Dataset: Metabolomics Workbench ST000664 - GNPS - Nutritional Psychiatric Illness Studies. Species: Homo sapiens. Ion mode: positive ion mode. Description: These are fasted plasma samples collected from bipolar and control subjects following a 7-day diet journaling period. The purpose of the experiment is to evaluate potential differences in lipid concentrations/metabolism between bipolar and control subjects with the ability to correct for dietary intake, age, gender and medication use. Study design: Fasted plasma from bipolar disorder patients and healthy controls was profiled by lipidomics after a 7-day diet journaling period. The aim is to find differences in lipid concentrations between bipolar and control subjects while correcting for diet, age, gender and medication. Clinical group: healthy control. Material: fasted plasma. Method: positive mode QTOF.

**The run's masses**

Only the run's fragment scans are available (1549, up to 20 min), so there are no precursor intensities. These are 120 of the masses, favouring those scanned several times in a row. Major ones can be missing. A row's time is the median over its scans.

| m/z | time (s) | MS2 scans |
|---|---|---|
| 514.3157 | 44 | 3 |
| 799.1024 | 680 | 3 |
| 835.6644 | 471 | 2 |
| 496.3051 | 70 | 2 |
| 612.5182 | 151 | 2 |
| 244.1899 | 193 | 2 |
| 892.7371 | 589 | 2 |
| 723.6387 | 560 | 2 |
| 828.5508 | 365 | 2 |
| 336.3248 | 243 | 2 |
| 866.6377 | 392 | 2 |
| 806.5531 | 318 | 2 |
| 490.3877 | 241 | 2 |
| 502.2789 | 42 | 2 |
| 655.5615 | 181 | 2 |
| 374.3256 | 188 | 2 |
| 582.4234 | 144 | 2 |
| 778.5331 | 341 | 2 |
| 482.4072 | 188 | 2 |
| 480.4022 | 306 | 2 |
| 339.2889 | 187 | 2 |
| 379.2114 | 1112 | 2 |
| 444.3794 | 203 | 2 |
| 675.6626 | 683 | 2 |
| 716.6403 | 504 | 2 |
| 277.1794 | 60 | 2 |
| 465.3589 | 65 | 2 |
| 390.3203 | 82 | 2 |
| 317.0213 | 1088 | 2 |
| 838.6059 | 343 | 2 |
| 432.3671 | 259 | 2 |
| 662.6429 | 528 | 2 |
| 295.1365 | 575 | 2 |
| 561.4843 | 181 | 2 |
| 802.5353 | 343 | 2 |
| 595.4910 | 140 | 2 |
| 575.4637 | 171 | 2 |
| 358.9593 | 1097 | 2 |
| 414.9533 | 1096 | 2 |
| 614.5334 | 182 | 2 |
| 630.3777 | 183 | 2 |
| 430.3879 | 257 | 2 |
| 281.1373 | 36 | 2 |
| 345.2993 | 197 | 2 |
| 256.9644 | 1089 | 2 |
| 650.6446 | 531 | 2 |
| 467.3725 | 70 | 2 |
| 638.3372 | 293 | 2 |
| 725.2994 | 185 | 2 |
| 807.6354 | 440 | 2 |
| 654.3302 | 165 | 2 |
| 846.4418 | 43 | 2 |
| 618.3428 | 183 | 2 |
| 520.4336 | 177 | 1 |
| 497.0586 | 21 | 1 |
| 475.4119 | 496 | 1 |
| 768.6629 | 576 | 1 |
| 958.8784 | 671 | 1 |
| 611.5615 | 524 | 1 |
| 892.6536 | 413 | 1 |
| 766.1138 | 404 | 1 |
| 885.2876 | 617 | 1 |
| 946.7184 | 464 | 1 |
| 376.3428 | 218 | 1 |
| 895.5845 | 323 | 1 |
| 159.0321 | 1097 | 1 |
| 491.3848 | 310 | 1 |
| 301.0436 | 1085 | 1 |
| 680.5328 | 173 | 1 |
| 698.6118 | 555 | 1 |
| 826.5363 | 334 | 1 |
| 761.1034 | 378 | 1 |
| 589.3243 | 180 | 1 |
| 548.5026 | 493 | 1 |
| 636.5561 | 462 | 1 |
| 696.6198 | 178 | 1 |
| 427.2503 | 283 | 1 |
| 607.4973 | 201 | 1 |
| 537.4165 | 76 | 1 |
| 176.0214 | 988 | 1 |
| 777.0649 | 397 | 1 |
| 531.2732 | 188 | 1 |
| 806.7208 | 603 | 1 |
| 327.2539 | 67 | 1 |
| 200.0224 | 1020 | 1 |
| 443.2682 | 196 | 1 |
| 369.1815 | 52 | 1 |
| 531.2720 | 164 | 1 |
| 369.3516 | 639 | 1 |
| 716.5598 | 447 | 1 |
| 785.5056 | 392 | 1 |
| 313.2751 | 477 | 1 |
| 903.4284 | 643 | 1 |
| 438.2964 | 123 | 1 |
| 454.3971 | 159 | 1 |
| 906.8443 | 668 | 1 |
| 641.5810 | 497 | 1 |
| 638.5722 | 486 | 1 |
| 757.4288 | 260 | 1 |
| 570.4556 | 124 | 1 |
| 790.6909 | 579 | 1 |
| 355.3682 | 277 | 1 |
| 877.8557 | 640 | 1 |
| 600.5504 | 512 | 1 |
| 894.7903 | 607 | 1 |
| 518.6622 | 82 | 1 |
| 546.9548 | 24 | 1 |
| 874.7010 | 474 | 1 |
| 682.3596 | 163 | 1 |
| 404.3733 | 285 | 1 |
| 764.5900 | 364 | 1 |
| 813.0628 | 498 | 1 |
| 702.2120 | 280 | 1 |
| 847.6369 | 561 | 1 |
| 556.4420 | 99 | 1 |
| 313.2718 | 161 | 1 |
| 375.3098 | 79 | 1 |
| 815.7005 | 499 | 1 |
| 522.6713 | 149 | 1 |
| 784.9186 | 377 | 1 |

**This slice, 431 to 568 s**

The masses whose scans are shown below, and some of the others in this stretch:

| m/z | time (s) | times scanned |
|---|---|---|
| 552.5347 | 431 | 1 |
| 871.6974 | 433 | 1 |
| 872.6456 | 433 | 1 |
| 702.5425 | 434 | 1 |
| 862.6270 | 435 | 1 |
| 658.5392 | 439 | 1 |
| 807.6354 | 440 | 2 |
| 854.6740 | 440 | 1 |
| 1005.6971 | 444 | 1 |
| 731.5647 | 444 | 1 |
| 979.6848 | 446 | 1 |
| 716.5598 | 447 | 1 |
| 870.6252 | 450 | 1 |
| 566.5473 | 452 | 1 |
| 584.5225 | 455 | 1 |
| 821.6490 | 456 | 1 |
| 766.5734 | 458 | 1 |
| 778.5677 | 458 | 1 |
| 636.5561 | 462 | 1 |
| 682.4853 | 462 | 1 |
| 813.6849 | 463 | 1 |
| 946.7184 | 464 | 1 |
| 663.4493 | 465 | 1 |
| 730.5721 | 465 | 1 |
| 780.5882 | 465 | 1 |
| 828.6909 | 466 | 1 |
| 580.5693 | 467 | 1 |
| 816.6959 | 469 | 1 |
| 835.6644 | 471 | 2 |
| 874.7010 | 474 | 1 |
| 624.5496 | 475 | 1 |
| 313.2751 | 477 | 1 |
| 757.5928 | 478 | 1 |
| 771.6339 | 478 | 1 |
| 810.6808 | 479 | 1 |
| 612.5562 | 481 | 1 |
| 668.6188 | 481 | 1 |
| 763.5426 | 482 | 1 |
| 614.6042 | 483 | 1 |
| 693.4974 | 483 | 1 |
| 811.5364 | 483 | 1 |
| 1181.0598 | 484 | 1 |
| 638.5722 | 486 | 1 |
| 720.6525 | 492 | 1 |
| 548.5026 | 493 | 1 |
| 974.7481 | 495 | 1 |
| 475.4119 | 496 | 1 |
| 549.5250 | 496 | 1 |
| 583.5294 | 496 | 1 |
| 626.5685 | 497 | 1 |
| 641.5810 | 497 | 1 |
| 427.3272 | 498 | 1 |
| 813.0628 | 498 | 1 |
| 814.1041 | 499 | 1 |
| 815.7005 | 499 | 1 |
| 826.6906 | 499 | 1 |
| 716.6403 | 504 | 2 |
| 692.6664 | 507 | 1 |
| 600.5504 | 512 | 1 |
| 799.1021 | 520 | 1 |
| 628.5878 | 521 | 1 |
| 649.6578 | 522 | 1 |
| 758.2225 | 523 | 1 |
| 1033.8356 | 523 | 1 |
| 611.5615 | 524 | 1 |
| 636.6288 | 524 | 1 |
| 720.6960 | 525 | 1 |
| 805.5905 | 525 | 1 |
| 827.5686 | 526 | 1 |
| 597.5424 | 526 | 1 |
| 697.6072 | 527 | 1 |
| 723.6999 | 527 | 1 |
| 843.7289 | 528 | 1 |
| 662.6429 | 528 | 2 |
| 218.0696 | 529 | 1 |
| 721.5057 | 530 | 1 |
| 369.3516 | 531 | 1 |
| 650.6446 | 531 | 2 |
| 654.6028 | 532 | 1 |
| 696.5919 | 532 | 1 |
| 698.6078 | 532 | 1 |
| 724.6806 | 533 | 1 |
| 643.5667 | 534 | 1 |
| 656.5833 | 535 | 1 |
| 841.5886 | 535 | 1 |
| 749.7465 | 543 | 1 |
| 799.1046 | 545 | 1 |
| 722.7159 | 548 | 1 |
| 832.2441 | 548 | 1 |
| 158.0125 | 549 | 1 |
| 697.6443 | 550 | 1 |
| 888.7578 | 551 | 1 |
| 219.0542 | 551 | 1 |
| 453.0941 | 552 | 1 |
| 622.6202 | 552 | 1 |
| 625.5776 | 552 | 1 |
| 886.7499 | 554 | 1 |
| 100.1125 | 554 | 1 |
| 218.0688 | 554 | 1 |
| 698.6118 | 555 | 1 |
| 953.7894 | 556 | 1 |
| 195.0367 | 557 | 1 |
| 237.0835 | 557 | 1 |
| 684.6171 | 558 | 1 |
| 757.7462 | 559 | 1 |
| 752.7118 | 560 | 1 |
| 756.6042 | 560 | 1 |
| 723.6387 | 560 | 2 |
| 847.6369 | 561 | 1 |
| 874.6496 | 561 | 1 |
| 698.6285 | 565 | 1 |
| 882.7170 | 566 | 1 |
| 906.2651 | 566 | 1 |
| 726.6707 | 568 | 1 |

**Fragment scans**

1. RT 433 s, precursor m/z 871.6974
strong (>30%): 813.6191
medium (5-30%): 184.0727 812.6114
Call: Best ion formula, uncertain: C50H97NO8P+. What was isolated is the M+1 isotope of that ion.

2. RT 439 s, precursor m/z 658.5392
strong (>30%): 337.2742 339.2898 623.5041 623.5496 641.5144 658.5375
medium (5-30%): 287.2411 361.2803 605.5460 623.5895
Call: Level 3: DG 38:6 | C41H68O5 | [M+NH4]+. Only the total of carbons and double bonds is known.
Assigned peaks:
- 658.5375 = C41H72NO5+ precursor
- 641.5144 = C41H69O5+ (NH3 lost)
- 623.5041 = C41H67O4+ (H2O + NH3 lost)
- 339.2898 = C21H39O3+
- 337.2742 = C21H37O3+

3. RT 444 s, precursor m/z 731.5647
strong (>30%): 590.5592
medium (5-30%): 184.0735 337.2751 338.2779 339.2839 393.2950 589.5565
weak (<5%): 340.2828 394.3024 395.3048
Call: A weak lead: PE-Cer 38:2;O3, C40H79N2O7P, [M+H]+.
Assigned peaks:
- 337.2751 = C21H37O3+
- 184.0735 = C5H15NO4P+

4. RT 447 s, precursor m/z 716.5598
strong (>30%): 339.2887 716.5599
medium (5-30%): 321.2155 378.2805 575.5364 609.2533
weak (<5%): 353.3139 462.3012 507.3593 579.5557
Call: Likely formula C40H78NO7P ([M+H]+, ion C40H79NO7P+). Class: Glycerophospholipids.
Assigned peaks:
- 716.5599 = C40H79NO7P+ precursor
- 462.3012 = C23H45NO6P+
- 378.2805 = C26H36NO+
- 339.2887 = C21H39O3+

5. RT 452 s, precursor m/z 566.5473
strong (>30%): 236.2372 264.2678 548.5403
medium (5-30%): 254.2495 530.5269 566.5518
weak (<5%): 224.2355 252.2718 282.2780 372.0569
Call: Lipid: Cer 36:1;O2 (C36H71NO3, [M+H]+). Only the total of carbons and double bonds is known.
Assigned peaks:
- 566.5518 = C36H72NO3+ precursor
- 548.5403 = C36H70NO2+ (H2O lost)
- 264.2678 = C18H34N+
- 254.2495 = C16H32NO+
- 236.2372 = C16H30N+

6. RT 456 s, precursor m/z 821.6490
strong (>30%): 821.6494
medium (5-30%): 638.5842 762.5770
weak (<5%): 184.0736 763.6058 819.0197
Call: Likely formula C46H91N2O6P ([M+Na]+, ion C46H91N2NaO6P+). Class: Sphingolipids.
Assigned peaks:
- 821.6494 = C46H91N2NaO6P+ precursor
- 763.6058 = C43H85N2NaO5P+ (C3H6O lost)
- 762.5770 = C43H82NNaO6P+ (C3H9N lost)

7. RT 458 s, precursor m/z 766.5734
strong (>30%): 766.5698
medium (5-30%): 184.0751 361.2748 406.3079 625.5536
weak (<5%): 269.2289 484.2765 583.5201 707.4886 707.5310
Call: Losses from the precursor: C2H8NO4P to 625.5536. Formula: undetermined. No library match. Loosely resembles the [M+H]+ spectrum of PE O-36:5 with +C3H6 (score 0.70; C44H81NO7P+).

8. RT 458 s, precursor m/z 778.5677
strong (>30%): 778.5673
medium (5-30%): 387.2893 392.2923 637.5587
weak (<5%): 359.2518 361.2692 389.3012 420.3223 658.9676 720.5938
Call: Formula: undetermined. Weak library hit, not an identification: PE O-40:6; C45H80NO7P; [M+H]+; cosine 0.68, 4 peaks.

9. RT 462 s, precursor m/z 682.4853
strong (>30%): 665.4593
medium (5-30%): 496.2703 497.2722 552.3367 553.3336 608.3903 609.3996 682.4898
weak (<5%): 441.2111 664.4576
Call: Best ion formula, uncertain: C42H67NO4P+. What was isolated is the M+2 isotope of that ion.

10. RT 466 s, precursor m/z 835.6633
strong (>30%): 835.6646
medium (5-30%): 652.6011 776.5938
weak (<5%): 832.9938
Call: Lipid SM 42:2;O2 (C47H93N2O6P, [M+Na]+); chains and positions are not fixed.
Assigned peaks:
- 835.6646 = C47H93N2NaO6P+ precursor
- 776.5938 = C44H84NNaO6P+ (C3H9N lost)

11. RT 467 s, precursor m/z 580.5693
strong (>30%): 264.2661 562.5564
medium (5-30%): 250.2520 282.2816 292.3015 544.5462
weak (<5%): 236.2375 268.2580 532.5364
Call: A weak lead: Cer 37:1;O2, C37H73NO3, [M+H]+.
Assigned peaks:
- 562.5564 = C37H72NO2+ (H2O lost)
- 544.5462 = C37H70NO+ (2 H2O lost)
- 292.3015 = C20H38N+
- 282.2816 = C18H36NO+
- 250.2520 = C17H32N+
- 236.2375 = C16H30N+

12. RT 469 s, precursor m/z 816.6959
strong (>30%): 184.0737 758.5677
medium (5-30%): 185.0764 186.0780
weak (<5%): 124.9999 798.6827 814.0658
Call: Best ion formula, uncertain: C46H95N3O6P+. This ion alone may not settle the call.

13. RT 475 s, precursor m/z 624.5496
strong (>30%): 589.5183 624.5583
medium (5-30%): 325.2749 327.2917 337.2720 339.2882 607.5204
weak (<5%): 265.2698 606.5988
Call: Likely formula C38H70O5 ([M+NH4]+, ion C38H74NO5+). Class: Glycerolipids.
Assigned peaks:
- 624.5583 = C38H74NO5+ precursor
- 589.5183 = C38H69O4+ (H2O + NH3 lost)
- 339.2882 = C21H39O3+
- 327.2917 = C20H39O3+
- 325.2749 = C20H37O3+

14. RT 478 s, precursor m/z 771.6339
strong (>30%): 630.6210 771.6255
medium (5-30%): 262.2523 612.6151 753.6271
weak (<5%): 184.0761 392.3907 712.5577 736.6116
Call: Losses from the precursor: H2O to 753.6271, C2H8NO4P to 630.6210. Formula: undetermined. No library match.

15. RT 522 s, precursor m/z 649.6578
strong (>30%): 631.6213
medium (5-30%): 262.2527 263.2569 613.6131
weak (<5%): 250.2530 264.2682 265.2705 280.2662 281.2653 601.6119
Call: Best ion formula, uncertain: C42H85N2O2+. This ion alone may not settle the call.

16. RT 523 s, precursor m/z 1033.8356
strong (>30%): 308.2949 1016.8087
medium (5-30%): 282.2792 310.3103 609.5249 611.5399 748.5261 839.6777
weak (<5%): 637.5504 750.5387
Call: Best ion formula, uncertain: C61H114N2O8P+.
Possible structures for C61H110NO8P [M+NH4]+ (probability):
- CCC=CCC=CCC=CCC=CCC=CCCCCCCCCCCCCCCCCCCCCCC(=O)OCC(O)COP(=O)(O)OCCNC(=O)CCCCCCCCCC=CCCCCCC 0.14
- CCCCC=CCCCCCCCCCCCCOCC(COP(=O)(O)OCCNC(=O)CCCCCCCCCC=CCCCCCC)OC(=O)CCCC=CCC=CCC=CCC=CCCCCC 0.12
- other 0.74
Assigned peaks:
- 1016.8087 = C61H111NO8P+ (NH3 lost)
- 748.5261 = C43H75NO7P+
- 310.3103 = C20H40NO+
- 308.2949 = C20H38NO+
- 282.2792 = C18H36NO+

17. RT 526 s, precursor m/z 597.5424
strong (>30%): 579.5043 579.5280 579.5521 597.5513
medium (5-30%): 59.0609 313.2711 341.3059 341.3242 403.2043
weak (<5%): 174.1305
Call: Best ion formula, uncertain: C37H73O5+. This ion alone may not settle the call.

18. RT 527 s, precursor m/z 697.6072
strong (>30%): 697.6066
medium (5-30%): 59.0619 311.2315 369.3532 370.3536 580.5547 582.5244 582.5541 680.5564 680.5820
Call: Losses from the precursor: NH3 to 680.5820. Formula: undetermined. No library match.

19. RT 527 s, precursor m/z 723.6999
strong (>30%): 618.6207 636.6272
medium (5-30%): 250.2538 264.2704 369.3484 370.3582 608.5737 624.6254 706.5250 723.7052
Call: Formula candidates: C45H91N2O4+, score 0.16. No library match.

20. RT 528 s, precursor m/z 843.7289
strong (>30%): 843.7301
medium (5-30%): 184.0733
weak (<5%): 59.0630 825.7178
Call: The ion is C49H100N2O6P+. Class: Sphingolipids.
Assigned peaks:
- 843.7301 = C49H100N2O6P+ precursor
- 825.7178 = C49H98N2O5P+ (H2O lost)
- 184.0733 = C5H15NO4P+

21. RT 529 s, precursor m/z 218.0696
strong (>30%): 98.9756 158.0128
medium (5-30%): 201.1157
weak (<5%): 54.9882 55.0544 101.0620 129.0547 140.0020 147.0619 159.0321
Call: Probably not a sample metabolite as such: calcium adduct ion, CaC7H16NO4+.

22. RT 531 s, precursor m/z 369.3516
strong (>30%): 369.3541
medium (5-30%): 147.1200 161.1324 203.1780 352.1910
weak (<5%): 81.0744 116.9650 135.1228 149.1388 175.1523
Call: The ion is C27H45+. A better scan would help confirm this.

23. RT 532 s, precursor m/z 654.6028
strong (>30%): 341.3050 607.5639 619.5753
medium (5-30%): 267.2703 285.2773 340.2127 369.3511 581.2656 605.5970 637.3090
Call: Likely formula C40H76O5 ([M+NH4]+, ion C40H80NO5+). Class: Glycerolipids.
Assigned peaks:
- 607.5639 = C39H75O4+ (CH5NO lost)
- 341.3050 = C21H41O3+
- 267.2703 = C18H35O+

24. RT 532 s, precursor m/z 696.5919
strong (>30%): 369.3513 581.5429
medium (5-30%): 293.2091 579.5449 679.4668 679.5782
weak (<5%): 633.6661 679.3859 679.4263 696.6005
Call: Best ion formula, uncertain: C45H78NO4+. Class: Steroids and steroid derivatives. A better scan would help confirm this.
Assigned peaks:
- 696.6005 = C45H78NO4+ precursor
- 369.3513 = C27H45+

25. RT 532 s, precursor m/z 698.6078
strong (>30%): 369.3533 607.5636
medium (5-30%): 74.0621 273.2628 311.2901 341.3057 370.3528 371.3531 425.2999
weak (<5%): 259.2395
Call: Best ion formula, uncertain: C45H80NO4+.
Assigned peaks:
- 607.5636 = C39H75O4+ (C6H5N lost)
- 371.3531 = C23H47O3+
- 369.3533 = C27H45+
- 341.3057 = C21H41O3+

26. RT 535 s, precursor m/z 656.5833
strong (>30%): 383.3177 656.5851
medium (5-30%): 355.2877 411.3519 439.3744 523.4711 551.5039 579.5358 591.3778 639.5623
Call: The ion is C39H78NO6+. Class: Glycerolipids. A better scan would help confirm this.
Assigned peaks:
- 656.5851 = C39H78NO6+ precursor
- 579.5358 = C37H71O4+ (C2H7NO2 lost)
- 551.5039 = C35H67O4+
- 523.4711 = C33H63O4+
- 383.3177 = C23H43O4+
- 355.2877 = C24H37NO+•

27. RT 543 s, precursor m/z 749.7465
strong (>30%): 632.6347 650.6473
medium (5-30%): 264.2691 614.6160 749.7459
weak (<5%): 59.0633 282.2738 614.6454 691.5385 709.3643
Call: Likely the lipid Cer 48:2;O2 (C48H93NO3, [M+NH4]+).
Assigned peaks:
- 749.7459 = C48H97N2O3+ precursor
- 650.6473 = C42H84NO3+ (C6H13N lost)
- 632.6347 = C42H82NO2+
- 264.2691 = C18H34N+

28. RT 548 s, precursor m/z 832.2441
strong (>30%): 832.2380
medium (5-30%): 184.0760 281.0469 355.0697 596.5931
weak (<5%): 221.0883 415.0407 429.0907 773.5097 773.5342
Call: Likely siloxane background ion. A better scan would help confirm this.

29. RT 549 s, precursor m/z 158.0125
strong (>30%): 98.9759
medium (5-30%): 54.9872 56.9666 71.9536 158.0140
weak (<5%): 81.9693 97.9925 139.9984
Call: Likely inorganic or metal-containing ion.

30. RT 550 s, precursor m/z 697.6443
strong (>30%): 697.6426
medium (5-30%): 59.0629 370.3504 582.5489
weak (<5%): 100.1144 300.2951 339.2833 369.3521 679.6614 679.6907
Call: Best ion formula, uncertain: C42H85N2O5+. This ion alone may not settle the call.

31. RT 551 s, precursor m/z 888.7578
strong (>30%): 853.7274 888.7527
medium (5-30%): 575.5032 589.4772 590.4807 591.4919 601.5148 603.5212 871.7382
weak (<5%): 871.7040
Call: Losses from the precursor: NH3 to 871.7382, H2O + NH3 to 853.7274. Formula: undetermined. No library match.

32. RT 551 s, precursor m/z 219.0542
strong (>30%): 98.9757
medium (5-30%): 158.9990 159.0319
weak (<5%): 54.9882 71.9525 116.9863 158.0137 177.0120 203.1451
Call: Likely metal adduct ion.

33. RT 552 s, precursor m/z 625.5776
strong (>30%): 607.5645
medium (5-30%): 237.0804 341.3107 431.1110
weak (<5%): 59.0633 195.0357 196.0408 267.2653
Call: Likely formula C39H76O5 ([M+H]+, ion C39H77O5+). Class: Glycerolipids. A better scan would help confirm this.
Assigned peaks:
- 607.5645 = C39H75O4+ (H2O lost)

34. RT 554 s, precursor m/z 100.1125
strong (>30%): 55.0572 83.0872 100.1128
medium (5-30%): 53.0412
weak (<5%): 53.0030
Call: The ion is C6H14N+.

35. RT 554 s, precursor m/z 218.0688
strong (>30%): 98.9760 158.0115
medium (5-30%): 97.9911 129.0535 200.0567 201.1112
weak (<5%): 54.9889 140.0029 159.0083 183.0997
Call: Probably not a sample metabolite as such: calcium adduct ion, CaC7H16NO4+.

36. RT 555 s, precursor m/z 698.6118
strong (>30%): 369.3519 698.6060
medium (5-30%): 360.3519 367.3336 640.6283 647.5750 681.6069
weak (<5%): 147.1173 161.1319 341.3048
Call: Best ion formula, uncertain: C45H80NO4+. A better scan would help confirm this.
Assigned peaks:
- 698.6060 = C45H80NO4+ precursor
- 369.3519 = C27H45+
- 341.3048 = C21H41O3+

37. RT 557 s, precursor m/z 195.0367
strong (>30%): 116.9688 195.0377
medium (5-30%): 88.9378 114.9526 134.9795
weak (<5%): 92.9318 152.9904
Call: Likely inorganic or metal-containing ion.

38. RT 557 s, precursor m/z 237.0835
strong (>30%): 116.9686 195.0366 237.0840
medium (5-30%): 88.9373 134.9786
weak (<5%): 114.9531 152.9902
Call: Likely inorganic or metal-containing ion.

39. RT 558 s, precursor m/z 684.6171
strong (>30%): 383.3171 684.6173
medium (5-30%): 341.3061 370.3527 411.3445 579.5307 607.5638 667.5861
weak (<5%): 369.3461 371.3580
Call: Best ion formula, uncertain: C41H82NO6+.
Assigned peaks:
- 684.6173 = C41H82NO6+ precursor
- 667.5861 = C41H79O6+ (NH3 lost)
- 607.5638 = C39H75O4+ (C2H7NO2 lost)
- 383.3171 = C23H43O4+
- 341.3061 = C21H41O3+

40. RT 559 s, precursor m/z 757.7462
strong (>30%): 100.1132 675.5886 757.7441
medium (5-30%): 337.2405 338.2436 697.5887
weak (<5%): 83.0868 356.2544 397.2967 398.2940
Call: Fragments with one fitting formula: 100.1132 C6H14N+, 83.0868 C6H11+. Formula: undetermined. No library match.

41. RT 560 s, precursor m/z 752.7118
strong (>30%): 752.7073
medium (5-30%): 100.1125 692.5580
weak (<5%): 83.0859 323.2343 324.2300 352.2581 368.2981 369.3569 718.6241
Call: Fragments with one fitting formula: 100.1125 C6H14N+, 83.0859 C6H11+. Formula: undetermined. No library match.

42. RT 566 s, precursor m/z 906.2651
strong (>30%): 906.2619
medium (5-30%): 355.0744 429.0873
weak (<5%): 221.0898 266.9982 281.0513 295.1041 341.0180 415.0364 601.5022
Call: Likely siloxane background ion.

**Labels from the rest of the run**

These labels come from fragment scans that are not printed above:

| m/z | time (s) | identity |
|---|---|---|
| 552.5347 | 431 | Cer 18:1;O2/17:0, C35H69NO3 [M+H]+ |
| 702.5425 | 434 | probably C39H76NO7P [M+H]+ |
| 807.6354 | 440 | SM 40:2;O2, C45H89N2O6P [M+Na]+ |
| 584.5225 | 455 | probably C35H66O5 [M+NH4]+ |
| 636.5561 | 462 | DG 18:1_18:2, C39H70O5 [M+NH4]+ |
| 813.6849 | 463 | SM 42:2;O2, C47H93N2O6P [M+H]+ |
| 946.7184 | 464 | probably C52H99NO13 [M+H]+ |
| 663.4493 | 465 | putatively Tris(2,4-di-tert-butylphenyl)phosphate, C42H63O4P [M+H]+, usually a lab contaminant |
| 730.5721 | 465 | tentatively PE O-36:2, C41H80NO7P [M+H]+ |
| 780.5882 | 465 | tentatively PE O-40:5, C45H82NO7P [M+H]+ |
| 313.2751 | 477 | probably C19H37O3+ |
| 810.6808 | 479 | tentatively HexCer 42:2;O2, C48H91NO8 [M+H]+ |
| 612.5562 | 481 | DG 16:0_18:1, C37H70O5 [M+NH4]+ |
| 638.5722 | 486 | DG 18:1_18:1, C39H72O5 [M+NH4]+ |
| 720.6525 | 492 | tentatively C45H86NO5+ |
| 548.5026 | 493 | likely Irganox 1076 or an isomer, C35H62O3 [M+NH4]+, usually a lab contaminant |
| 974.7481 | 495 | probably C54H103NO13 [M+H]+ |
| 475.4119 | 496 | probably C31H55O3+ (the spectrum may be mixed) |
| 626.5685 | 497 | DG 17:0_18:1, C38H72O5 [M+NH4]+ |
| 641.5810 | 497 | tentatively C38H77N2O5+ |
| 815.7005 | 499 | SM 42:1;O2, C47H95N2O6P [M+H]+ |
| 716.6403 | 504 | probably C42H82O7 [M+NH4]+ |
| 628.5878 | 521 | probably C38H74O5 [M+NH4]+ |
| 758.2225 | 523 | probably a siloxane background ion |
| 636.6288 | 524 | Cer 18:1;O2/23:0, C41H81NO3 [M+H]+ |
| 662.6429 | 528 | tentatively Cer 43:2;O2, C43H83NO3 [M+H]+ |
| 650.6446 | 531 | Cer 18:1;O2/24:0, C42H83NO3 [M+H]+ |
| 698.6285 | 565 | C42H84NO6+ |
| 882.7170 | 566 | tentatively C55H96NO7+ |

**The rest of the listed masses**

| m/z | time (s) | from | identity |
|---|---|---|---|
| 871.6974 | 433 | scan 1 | perhaps an isotope peak of C50H97NO8P+ |
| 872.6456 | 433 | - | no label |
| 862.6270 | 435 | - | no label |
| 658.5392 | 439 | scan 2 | DG 38:6, C41H68O5 [M+NH4]+ |
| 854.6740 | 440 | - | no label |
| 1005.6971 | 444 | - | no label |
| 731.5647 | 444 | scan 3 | tentatively PE-Cer 38:2;O3, C40H79N2O7P [M+H]+ |
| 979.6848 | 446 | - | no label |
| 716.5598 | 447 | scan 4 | probably C40H78NO7P [M+H]+ |
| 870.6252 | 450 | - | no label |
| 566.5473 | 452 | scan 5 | Cer 36:1;O2, C36H71NO3 [M+H]+ |
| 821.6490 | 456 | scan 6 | probably C46H91N2O6P [M+Na]+ |
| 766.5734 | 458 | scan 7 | no label |
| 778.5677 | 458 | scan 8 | no label |
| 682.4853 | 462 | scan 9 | perhaps an isotope peak of C42H67NO4P+ |
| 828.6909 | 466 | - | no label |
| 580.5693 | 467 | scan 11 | tentatively Cer 37:1;O2, C37H73NO3 [M+H]+ |
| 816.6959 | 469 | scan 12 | tentatively C46H95N3O6P+ |
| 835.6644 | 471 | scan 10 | SM 42:2;O2, C47H93N2O6P [M+Na]+ |
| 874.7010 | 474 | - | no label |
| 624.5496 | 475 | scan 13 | probably C38H70O5 [M+NH4]+ |
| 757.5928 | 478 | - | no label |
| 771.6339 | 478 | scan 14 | no label |
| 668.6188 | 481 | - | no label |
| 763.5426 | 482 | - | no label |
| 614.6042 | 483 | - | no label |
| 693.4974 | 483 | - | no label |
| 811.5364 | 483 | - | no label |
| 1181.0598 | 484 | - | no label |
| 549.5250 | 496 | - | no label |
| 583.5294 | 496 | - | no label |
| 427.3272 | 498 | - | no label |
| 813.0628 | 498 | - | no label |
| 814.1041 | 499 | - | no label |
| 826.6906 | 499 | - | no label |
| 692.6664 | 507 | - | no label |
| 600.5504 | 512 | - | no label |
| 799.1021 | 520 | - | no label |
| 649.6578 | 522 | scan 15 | tentatively C42H85N2O2+ |
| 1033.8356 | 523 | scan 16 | tentatively C61H114N2O8P+ |
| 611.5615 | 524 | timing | probably [M+H]+ of the molecule that gives 628.5878 (C38H74O5) |
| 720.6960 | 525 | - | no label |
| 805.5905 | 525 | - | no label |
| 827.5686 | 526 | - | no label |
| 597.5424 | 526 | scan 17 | tentatively C37H73O5+ |
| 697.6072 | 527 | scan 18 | no label |
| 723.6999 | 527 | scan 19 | no label |
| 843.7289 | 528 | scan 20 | C49H100N2O6P+ |
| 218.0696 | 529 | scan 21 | probably a calcium adduct ion |
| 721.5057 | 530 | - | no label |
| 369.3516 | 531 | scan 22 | probably C27H45+ |
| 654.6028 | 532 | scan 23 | probably C40H76O5 [M+NH4]+ |
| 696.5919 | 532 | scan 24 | tentatively C45H78NO4+ |
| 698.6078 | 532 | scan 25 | tentatively C45H80NO4+ |
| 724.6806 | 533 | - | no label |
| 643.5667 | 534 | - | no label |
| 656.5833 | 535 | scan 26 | probably C39H78NO6+ |
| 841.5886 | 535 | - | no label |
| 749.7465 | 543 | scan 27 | likely Cer 48:2;O2, C48H93NO3 [M+NH4]+ |
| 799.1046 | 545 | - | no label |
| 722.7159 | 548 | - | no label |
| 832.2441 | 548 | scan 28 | probably a siloxane background ion |
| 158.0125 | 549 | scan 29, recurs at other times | probably an inorganic or metal-containing ion (perhaps background, or a peak's tail) |
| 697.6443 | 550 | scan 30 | tentatively C42H85N2O5+ |
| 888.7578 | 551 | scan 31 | no label |
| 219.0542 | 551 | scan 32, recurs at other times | probably a metal adduct ion (perhaps background, or a peak's tail) |
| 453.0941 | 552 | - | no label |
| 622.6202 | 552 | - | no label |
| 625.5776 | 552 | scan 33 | probably C39H76O5 [M+H]+ |
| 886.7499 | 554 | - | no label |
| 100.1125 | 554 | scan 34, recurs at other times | probably C6H14N+ (perhaps background, or a peak's tail) |
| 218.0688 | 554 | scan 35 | probably a calcium adduct ion |
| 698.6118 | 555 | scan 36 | tentatively C45H80NO4+ |
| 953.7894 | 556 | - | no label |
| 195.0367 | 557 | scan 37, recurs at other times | probably an inorganic or metal-containing ion (perhaps background, or a peak's tail) |
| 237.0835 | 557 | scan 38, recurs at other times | probably an inorganic or metal-containing ion (perhaps background, or a peak's tail) |
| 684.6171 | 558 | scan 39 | tentatively C41H82NO6+ |
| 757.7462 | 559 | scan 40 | no label |
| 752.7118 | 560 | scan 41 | no label |
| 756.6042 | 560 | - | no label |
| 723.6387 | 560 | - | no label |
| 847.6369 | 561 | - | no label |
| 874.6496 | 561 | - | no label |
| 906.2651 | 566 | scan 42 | probably a siloxane background ion |
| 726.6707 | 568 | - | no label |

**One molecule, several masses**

- At 521 s, 2 masses probably come from one molecule, C38H74O5: 628.5878 [M+NH4]+ and 611.5615 [M+H]+.